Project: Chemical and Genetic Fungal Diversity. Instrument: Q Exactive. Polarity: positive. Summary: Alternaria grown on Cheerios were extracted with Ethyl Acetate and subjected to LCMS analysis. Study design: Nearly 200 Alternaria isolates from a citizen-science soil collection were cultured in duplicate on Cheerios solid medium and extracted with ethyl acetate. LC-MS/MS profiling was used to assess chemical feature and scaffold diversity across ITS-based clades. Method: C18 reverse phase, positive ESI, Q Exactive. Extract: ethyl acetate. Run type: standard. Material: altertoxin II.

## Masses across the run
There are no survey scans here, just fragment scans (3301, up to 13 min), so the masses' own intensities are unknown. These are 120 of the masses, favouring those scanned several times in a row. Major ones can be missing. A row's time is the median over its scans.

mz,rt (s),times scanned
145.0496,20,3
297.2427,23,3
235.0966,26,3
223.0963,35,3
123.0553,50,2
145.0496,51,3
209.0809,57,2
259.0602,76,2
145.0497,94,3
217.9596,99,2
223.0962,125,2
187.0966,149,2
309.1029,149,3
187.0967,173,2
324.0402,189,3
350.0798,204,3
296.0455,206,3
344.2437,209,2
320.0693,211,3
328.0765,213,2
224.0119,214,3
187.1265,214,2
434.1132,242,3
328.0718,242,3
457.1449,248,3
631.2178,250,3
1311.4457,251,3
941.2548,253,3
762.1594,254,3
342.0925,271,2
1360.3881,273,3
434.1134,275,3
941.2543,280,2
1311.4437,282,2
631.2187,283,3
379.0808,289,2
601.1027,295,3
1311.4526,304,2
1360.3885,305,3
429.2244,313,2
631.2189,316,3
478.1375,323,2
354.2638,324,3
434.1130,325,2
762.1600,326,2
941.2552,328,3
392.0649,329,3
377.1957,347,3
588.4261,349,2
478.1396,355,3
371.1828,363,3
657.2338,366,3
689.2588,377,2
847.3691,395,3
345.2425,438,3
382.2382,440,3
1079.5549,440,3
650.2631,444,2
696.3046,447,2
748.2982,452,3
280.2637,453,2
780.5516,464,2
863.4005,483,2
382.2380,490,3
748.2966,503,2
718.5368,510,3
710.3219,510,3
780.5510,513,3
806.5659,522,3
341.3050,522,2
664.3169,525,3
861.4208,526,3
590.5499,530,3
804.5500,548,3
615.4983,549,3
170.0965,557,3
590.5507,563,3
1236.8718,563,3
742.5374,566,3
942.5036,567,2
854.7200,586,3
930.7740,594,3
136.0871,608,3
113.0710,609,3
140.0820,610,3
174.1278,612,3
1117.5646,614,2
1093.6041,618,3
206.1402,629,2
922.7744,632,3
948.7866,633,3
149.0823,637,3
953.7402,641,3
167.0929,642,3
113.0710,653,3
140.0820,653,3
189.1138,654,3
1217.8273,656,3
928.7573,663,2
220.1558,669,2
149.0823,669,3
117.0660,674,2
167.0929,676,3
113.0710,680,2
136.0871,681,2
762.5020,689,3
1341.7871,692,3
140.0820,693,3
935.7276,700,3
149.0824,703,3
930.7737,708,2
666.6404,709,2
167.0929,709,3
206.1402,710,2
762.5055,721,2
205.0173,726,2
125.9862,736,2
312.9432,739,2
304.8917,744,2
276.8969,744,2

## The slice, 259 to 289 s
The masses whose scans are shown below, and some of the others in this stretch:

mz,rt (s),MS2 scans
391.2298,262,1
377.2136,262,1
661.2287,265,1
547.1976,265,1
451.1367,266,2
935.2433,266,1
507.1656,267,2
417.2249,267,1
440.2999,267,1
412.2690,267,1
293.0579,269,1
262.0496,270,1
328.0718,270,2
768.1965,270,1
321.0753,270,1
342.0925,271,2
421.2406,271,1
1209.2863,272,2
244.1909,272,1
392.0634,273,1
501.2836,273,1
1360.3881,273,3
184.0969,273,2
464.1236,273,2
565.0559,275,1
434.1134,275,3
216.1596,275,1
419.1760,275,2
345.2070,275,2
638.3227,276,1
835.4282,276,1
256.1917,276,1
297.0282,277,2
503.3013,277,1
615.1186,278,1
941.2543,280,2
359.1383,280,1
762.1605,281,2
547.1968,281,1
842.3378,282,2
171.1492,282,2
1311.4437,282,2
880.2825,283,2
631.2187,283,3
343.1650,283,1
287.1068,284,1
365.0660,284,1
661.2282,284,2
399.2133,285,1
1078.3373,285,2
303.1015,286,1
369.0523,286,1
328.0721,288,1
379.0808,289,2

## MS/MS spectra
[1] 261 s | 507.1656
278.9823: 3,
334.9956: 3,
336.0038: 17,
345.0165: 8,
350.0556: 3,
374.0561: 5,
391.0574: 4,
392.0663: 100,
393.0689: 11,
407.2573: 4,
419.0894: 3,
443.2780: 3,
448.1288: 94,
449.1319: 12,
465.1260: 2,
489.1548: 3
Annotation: No confident formula. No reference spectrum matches.

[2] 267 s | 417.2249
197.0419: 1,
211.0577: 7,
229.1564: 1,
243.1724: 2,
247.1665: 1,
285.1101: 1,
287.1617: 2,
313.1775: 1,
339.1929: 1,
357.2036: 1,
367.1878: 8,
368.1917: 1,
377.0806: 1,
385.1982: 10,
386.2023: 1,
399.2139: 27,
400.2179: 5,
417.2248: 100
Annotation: Likely formula C22H34O6 ([M+Na]+, ion C22H34NaO6+). (p = 0.98).
Fragment ions:
- 417.2248: C22H34NaO6+ precursor
- 399.2139: C22H32NaO5+ (H2O lost)
- 385.1982: C21H30NaO5+ (CH4O lost)
- 313.1775: C18H26NaO3+ (C4H8O3 lost)
- 287.1617: C16H24NaO3+ (C6H10O3 lost)
- 243.1724: C15H24NaO+ (C7H10O5 lost)
- 211.0577: C8H12NaO5+
- 197.0419: C7H10NaO5+

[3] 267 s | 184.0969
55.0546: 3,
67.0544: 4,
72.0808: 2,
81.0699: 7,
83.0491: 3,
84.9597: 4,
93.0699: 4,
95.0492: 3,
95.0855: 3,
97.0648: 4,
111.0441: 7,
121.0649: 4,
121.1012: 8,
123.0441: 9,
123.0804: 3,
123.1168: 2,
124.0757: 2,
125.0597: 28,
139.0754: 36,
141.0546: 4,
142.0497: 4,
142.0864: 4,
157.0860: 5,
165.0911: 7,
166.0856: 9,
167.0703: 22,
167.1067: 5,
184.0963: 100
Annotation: The ion is C9H14NO3+. (p = 1.00).
Fragment ions:
- 184.0963: C9H14NO3+ precursor
- 167.0703: C9H11O3+ (NH3 lost)
- 166.0856: C9H12NO2+ (H2O lost)
- 157.0860: C8H13O3+ (HCN lost)
- 142.0864: C7H12NO2+ (C2H2O lost)
- 142.0497: C6H8NO3+ (C3H6 lost)
- 141.0546: C7H9O3+ (C2H5N lost)
- 139.0754: C8H11O2+ (CH3NO lost)
- 125.0597: C7H9O2+ (C2H5NO lost)
- 124.0757: C7H10NO+ (C2H4O2 lost)
- 123.0804: C8H11O+ (CH3NO2 lost)
- 123.0441: C7H7O2+ (C2H7NO lost)
- 121.0649: C8H9O+ (CH5NO2 lost)
- 111.0441: C6H7O2+ (C3H7NO lost)
- 97.0648: C6H9O+ (C3H5NO2 lost)
- 95.0855: C7H11+ (C2H3NO3 lost)
- 95.0492: C6H7O+ (C3H7NO2 lost)
- 93.0699: C7H9+ (C2H5NO3 lost)
- 83.0491: C5H7O+ (C4H7NO2 lost)
- 81.0699: C6H9+ (C3H5NO3 lost)
- 72.0808: C4H10N+ (C5H4O3 lost)
- 67.0544: C5H7+ (C4H7NO3 lost)
- 55.0546: C4H7+ (C5H7NO3 lost)

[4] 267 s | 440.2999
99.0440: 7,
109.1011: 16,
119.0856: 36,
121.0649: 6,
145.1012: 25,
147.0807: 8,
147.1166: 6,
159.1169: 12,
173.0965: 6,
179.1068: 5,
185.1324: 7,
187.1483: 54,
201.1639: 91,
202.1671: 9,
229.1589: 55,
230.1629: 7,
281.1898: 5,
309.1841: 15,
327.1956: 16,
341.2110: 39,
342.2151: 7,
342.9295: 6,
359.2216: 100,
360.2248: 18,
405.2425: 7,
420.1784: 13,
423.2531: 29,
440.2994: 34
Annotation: Likely formula C24H38O6 ([M+NH4]+, ion C24H42NO6+). (p = 0.94).
Fragment ions:
- 440.2994: C24H42NO6+ precursor
- 359.2216: C22H31O4+
- 341.2110: C22H29O3+
- 327.1956: C21H27O3+
- 309.1841: C21H25O2+
- 229.1589: C16H21O+
- 201.1639: C15H21+
- 187.1483: C14H19+
- 185.1324: C14H17+
- 179.1068: C11H15O2+
- 173.0965: C12H13O+
- 159.1169: C12H15+
- 147.1166: C11H15+
- 147.0807: C10H11O+
- 145.1012: C11H13+
- 121.0649: C8H9O+
- 119.0856: C9H11+
- 109.1011: C8H13+
- 99.0440: C5H7O2+

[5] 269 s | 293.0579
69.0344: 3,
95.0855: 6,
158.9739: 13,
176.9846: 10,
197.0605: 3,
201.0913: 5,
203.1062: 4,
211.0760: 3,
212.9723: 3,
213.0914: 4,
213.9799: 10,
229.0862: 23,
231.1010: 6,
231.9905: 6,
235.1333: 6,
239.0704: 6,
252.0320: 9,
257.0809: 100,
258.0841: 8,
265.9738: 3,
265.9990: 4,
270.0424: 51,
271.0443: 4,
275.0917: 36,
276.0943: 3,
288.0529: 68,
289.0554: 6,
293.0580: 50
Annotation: Precursor loses HCl to 257.0809. Small ions: 95.0855 C7H11+. No confident formula. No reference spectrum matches.

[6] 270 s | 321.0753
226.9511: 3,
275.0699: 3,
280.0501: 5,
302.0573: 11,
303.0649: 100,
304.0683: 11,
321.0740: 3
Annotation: Precursor loses H2O to 303.0649. Candidate ion formulas, none certain: C19H13O5+, score 0.65; C11H17N2O7S+, score 0.28. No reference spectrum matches.

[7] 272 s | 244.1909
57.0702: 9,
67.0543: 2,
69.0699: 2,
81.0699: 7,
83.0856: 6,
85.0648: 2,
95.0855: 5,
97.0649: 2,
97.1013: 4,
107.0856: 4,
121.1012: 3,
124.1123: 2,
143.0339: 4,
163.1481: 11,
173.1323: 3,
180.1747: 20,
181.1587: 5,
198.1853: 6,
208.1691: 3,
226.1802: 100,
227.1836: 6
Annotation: Likely formula C13H25NO3 ([M+H]+, ion C13H26NO3+). (p = 0.98). Class: Fatty Acyls.
Fragment ions:
- 226.1802: C13H24NO2+ (H2O lost)
- 198.1853: C12H24NO+ (CH2O2 lost)
- 181.1587: C12H21O+ (CH5NO2 lost)
- 180.1747: C12H22N+ (CH2O2 + H2O lost)
- 163.1481: C12H19+
- 97.1013: C7H13+ (C6H13NO3 lost)
- 95.0855: C7H11+ (C6H15NO3 lost)
- 83.0856: C6H11+ (C7H15NO3 lost)
- 81.0699: C6H9+ (C7H17NO3 lost)
- 57.0702: C4H9+ (C9H17NO3 lost)
Candidates for C13H25NO3 [M+H]+, with the chance of each:
- 0.21 13-amino-13-oxotridecanoic acid, NC(=O)CCCCCCCCCCCC(=O)O (in silico)
- 0.79 none of these

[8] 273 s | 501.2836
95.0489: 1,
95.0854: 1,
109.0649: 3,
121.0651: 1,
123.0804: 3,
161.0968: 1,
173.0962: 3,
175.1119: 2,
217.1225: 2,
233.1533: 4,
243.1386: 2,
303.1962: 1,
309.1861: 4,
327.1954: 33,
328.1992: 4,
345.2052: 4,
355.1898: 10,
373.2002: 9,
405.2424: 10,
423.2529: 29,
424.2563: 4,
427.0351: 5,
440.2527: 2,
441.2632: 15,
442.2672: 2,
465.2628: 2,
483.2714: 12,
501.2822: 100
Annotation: The ion is C29H41O7+. (p = 0.95).
Fragment ions:
- 501.2822: C29H41O7+ precursor
- 465.2628: C29H37O5+ (2 H2O lost)
- 441.2632: C27H37O5+ (C2H4O2 lost)
- 423.2529: C27H35O4+ (C2H6O3 lost)
- 405.2424: C27H33O3+
- 373.2002: C22H29O5+ (C7H12O2 lost)
- 355.1898: C22H27O4+ (C7H14O3 lost)
- 345.2052: C21H29O4+ (C8H12O3 lost)
- 327.1954: C21H27O3+ (C8H14O4 lost)
- 309.1861: C21H25O2+ (C8H16O5 lost)
- 243.1386: C16H19O2+
- 233.1533: C15H21O2+
- 217.1225: C14H17O2+
- 175.1119: C12H15O+
- 173.0962: C12H13O+
- 123.0804: C8H11O+
- 109.0649: C7H9O+

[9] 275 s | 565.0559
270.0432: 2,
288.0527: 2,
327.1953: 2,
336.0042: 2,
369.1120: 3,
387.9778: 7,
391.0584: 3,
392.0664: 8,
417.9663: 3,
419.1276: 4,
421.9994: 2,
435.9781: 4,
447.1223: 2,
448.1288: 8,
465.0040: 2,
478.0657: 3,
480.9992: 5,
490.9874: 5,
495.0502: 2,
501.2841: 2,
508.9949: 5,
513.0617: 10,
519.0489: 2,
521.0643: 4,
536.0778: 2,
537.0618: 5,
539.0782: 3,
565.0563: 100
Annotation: Precursor loses CO to 537.0618, C4H8 to 508.9949. No confident formula. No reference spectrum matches.

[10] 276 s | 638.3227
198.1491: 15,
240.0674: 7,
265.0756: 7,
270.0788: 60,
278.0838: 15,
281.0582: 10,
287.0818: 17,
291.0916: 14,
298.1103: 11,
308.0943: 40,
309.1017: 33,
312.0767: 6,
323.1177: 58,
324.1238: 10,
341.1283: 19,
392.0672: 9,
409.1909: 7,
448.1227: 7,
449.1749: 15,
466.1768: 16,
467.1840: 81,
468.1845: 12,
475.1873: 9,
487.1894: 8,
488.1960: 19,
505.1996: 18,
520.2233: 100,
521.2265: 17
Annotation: Candidate ion formulas, none certain: C38H44N3O6+, score 0.25. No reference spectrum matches.

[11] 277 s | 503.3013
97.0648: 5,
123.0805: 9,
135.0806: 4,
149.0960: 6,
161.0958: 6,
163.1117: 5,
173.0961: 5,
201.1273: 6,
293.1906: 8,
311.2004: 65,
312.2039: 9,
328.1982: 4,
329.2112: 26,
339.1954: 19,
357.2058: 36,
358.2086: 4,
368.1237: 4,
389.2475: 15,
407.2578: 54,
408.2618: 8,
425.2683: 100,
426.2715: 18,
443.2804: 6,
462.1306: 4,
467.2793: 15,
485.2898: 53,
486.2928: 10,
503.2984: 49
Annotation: The ion is C29H43O7+. (p = 0.99).
Fragment ions:
- 503.2984: C29H43O7+ precursor
- 485.2898: C29H41O6+ (H2O lost)
- 467.2793: C29H39O5+ (2 H2O lost)
- 443.2804: C27H39O5+ (C2H4O2 lost)
- 425.2683: C27H37O4+ (C2H6O3 lost)
- 407.2578: C27H35O3+
- 389.2475: C27H33O2+
- 357.2058: C22H29O4+ (C7H14O3 lost)
- 339.1954: C22H27O3+ (C7H16O4 lost)
- 329.2112: C21H29O3+ (C8H14O4 lost)
- 311.2004: C21H27O2+ (C8H16O5 lost)
- 293.1906: C21H25O+
- 201.1273: C14H17O+
- 173.0961: C12H13O+
- 163.1117: C11H15O+
- 161.0958: C11H13O+
- 149.0960: C10H13O+
- 123.0805: C8H11O+
- 97.0648: C6H9O+

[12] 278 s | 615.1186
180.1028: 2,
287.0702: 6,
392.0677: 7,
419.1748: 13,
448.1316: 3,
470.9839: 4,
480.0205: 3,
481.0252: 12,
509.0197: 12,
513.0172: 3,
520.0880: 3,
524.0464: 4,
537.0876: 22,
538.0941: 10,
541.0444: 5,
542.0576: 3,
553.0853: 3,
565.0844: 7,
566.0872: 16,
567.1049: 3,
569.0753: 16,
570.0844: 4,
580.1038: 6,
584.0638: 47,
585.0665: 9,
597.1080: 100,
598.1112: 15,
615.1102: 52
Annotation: Precursor loses H2O to 597.1080, C2H6O to 569.0753. No confident formula. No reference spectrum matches.

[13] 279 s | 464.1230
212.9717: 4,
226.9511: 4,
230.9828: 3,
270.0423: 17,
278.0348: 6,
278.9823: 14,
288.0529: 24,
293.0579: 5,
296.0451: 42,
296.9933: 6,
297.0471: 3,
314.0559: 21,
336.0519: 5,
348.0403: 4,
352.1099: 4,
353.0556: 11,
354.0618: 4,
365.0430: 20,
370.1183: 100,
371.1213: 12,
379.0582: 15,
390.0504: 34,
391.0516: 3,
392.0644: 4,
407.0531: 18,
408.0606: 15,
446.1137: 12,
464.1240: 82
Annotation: Precursor loses H2O to 446.1137, C4H8 to 408.0606. Candidate ion formulas, none certain: C18H28NO9P2+, score 0.46. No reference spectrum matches.

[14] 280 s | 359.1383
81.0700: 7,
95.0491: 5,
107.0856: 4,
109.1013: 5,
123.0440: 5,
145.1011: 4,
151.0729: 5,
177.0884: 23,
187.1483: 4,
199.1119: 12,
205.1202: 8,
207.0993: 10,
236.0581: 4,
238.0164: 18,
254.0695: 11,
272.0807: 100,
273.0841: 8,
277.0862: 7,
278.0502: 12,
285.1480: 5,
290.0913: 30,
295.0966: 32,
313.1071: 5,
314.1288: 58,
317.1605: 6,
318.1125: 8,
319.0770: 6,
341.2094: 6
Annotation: Small ions: 123.0440 C7H7O2+, 109.1013 C8H13+, 81.0700 C6H9+. No confident formula. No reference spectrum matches.

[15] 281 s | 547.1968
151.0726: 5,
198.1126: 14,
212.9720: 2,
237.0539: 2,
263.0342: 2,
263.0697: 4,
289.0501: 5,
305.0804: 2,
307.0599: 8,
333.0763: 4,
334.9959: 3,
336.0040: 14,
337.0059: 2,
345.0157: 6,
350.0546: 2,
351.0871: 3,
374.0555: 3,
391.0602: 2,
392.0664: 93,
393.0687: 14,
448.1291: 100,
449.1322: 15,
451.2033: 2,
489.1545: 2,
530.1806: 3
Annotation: No confident formula. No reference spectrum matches.

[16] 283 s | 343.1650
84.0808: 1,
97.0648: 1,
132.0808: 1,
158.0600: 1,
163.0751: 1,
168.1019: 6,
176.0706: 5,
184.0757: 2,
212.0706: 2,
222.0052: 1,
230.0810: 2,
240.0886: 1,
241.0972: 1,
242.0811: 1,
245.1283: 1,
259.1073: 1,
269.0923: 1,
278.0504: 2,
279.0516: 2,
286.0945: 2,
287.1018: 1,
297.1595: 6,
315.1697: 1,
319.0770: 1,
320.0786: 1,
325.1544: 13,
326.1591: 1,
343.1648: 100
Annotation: Likely formula C19H22N2O4 ([M+H]+, ion C19H23N2O4+). (p = 0.95).
Fragment ions:
- 343.1648: C19H23N2O4+ precursor
- 325.1544: C19H21N2O3+ (H2O lost)
- 315.1697: C18H23N2O3+ (CO lost)
- 297.1595: C18H21N2O2+ (CH2O2 lost)
- 287.1018: C15H15N2O4+ (C4H8 lost)
- 286.0945: C15H14N2O4+•
- 269.0923: C15H13N2O3+ (C4H10O lost)
- 259.1073: C14H15N2O3+ (C5H8O lost)
- 245.1283: C14H17N2O2+ (C5H6O2 lost)
- 242.0811: C14H12NO3+ (C5H11NO lost)
- 241.0972: C14H13N2O2+ (C5H10O2 lost)
- 230.0810: C13H12NO3+ (C6H11NO lost)
- 212.0706: C13H10NO2+ (C6H13NO2 lost)
- 184.0757: C12H10NO+ (C7H13NO3 lost)
- 176.0706: C10H10NO2+ (C9H13NO2 lost)
- 168.1019: C9H14NO2+ (C10H9NO2 lost)
- 163.0751: C10H11O2+ (C9H12N2O2 lost)
- 158.0600: C10H8NO+ (C9H15NO3 lost)
- 132.0808: C9H10N+
- 97.0648: C6H9O+
- 84.0808: C5H10N+

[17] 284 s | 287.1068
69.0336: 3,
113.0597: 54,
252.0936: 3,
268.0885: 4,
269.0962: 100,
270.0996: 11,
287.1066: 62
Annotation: Likely formula C20H14O2 ([M+H]+, ion C20H15O2+). (p = 0.93).
Fragment ions:
- 287.1066: C20H15O2+ precursor
- 269.0962: C20H13O+ (H2O lost)
Candidates for C20H14O2 [M+H]+, with the chance of each:
- 0.09 Benzo(a)pyrene-7,8-dihydrodiol, OC1C=Cc2c(cc3ccc4cccc5ccc2c3c45)C1O
- 0.05 Benzo[a]pyrene-cis-11,12-dihydrodiol, OC1c2cccc3ccc4cc5ccccc5c(c4c23)C1O
- 0.05 OC1C=Cc2cc3ccc4cccc5ccc(c2C1O)c3c45
- 0.03 Benzo[a]pyrene-4,5-dihydrodiol, OC1c2cccc3ccc4c5ccccc5cc(c4c23)C1O
- 0.78 none of these

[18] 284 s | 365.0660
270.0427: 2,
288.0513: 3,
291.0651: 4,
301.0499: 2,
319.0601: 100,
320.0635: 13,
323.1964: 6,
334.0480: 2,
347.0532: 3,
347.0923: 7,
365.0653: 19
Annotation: The ion is C20H13O7+. (p = 0.91).
Fragment ions:
- 365.0653: C20H13O7+ precursor
- 319.0601: C19H11O5+ (CH2O2 lost)

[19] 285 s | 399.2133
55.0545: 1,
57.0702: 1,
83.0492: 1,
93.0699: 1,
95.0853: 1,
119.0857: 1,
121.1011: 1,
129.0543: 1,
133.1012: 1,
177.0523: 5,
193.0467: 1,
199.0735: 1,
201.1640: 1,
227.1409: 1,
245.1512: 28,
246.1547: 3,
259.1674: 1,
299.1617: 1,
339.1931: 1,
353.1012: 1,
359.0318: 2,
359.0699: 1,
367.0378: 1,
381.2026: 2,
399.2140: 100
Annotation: Likely formula C22H32O5 ([M+Na]+, ion C22H32NaO5+). (p = 0.94). Class: Prenol lipids.
Fragment ions:
- 399.2140: C22H32NaO5+ precursor
- 381.2026: C22H30NaO4+ (H2O lost)
- 245.1512: C14H22NaO2+ (C8H10O3 lost)
- 177.0523: C8H10NaO3+

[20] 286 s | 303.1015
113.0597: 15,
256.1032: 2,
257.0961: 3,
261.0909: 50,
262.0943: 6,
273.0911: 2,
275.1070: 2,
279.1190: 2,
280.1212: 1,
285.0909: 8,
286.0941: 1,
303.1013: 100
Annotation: The ion is C20H15O3+. (p = 1.00).
Fragment ions:
- 303.1013: C20H15O3+ precursor
- 285.0909: C20H13O2+ (H2O lost)
- 261.0909: C18H13O2+ (C2H2O lost)
- 257.0961: C19H13O+ (CH2O2 lost)

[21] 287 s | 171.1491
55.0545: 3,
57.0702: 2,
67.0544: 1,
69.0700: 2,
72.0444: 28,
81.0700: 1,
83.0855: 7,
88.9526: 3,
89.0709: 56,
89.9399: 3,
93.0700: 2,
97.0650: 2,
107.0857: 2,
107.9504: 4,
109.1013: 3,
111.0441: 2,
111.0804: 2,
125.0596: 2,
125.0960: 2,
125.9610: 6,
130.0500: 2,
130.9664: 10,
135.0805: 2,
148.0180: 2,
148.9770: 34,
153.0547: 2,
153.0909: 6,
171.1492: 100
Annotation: The ion is C9H19N2O+. (p = 0.96).
Fragment ions:
- 171.1492: C9H19N2O+ precursor
- 125.0960: C8H13O+ (CH6N2 lost)
- 109.1013: C8H13+ (CH6N2O lost)
- 89.0709: C3H9N2O+ (C6H10 lost)
- 83.0855: C6H11+ (C3H8N2O lost)
- 72.0444: C3H6NO+ (C6H13N lost)
- 55.0545: C4H7+ (C5H12N2O lost)
Candidates for C9H18N2O [M+H]+, with the chance of each:
- 0.19 3-Cyclohexyl-1,1-dimethylurea, CN(C)C(=O)NC1CCCCC1
- 0.81 none of these

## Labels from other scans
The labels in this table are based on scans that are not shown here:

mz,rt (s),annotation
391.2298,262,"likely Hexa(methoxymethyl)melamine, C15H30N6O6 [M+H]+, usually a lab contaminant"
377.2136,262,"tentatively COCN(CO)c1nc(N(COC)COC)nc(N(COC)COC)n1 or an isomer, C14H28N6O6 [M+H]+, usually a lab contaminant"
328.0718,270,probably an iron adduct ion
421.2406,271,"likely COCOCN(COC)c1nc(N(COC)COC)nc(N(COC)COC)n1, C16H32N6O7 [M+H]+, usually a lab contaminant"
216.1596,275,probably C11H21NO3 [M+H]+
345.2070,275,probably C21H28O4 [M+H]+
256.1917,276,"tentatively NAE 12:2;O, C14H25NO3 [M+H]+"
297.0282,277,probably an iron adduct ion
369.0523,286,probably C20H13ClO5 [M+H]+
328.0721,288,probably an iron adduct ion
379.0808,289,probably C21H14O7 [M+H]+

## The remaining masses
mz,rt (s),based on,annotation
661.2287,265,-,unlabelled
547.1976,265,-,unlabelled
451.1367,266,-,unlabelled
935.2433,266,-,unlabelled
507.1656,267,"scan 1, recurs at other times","unlabelled (perhaps background, or a peak's tail)"
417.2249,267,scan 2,probably C22H34O6 [M+Na]+
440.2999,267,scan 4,probably C24H38O6 [M+NH4]+
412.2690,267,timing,probably [M+NH4]+ of the molecule that gives 417.2249 (C22H34O6)
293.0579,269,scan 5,unlabelled
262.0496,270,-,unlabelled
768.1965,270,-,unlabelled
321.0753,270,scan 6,unlabelled
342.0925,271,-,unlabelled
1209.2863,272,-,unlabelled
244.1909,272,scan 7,probably C13H25NO3 [M+H]+
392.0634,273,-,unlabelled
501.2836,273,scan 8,C29H41O7+
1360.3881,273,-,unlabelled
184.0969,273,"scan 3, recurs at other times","C9H14NO3+ (perhaps background, or a peak's tail)"
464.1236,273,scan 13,unlabelled
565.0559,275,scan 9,unlabelled
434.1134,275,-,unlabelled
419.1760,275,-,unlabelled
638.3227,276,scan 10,unlabelled
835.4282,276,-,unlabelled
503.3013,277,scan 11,C29H43O7+
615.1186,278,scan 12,unlabelled
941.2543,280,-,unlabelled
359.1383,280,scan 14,unlabelled
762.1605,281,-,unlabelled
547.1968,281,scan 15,unlabelled
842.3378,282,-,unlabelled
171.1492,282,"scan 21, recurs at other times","C9H19N2O+ (perhaps background, or a peak's tail)"
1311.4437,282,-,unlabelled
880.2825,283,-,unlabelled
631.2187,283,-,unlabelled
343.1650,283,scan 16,probably C19H22N2O4 [M+H]+
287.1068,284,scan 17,probably C20H14O2 [M+H]+
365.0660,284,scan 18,C20H13O7+
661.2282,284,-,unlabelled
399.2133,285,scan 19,probably C22H32O5 [M+Na]+
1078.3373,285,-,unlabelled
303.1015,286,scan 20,C20H15O3+

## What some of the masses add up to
- At 267 s, 2 masses probably come from one molecule, C22H34O6: 417.2249 [M+Na]+ and 412.2690 [M+NH4]+.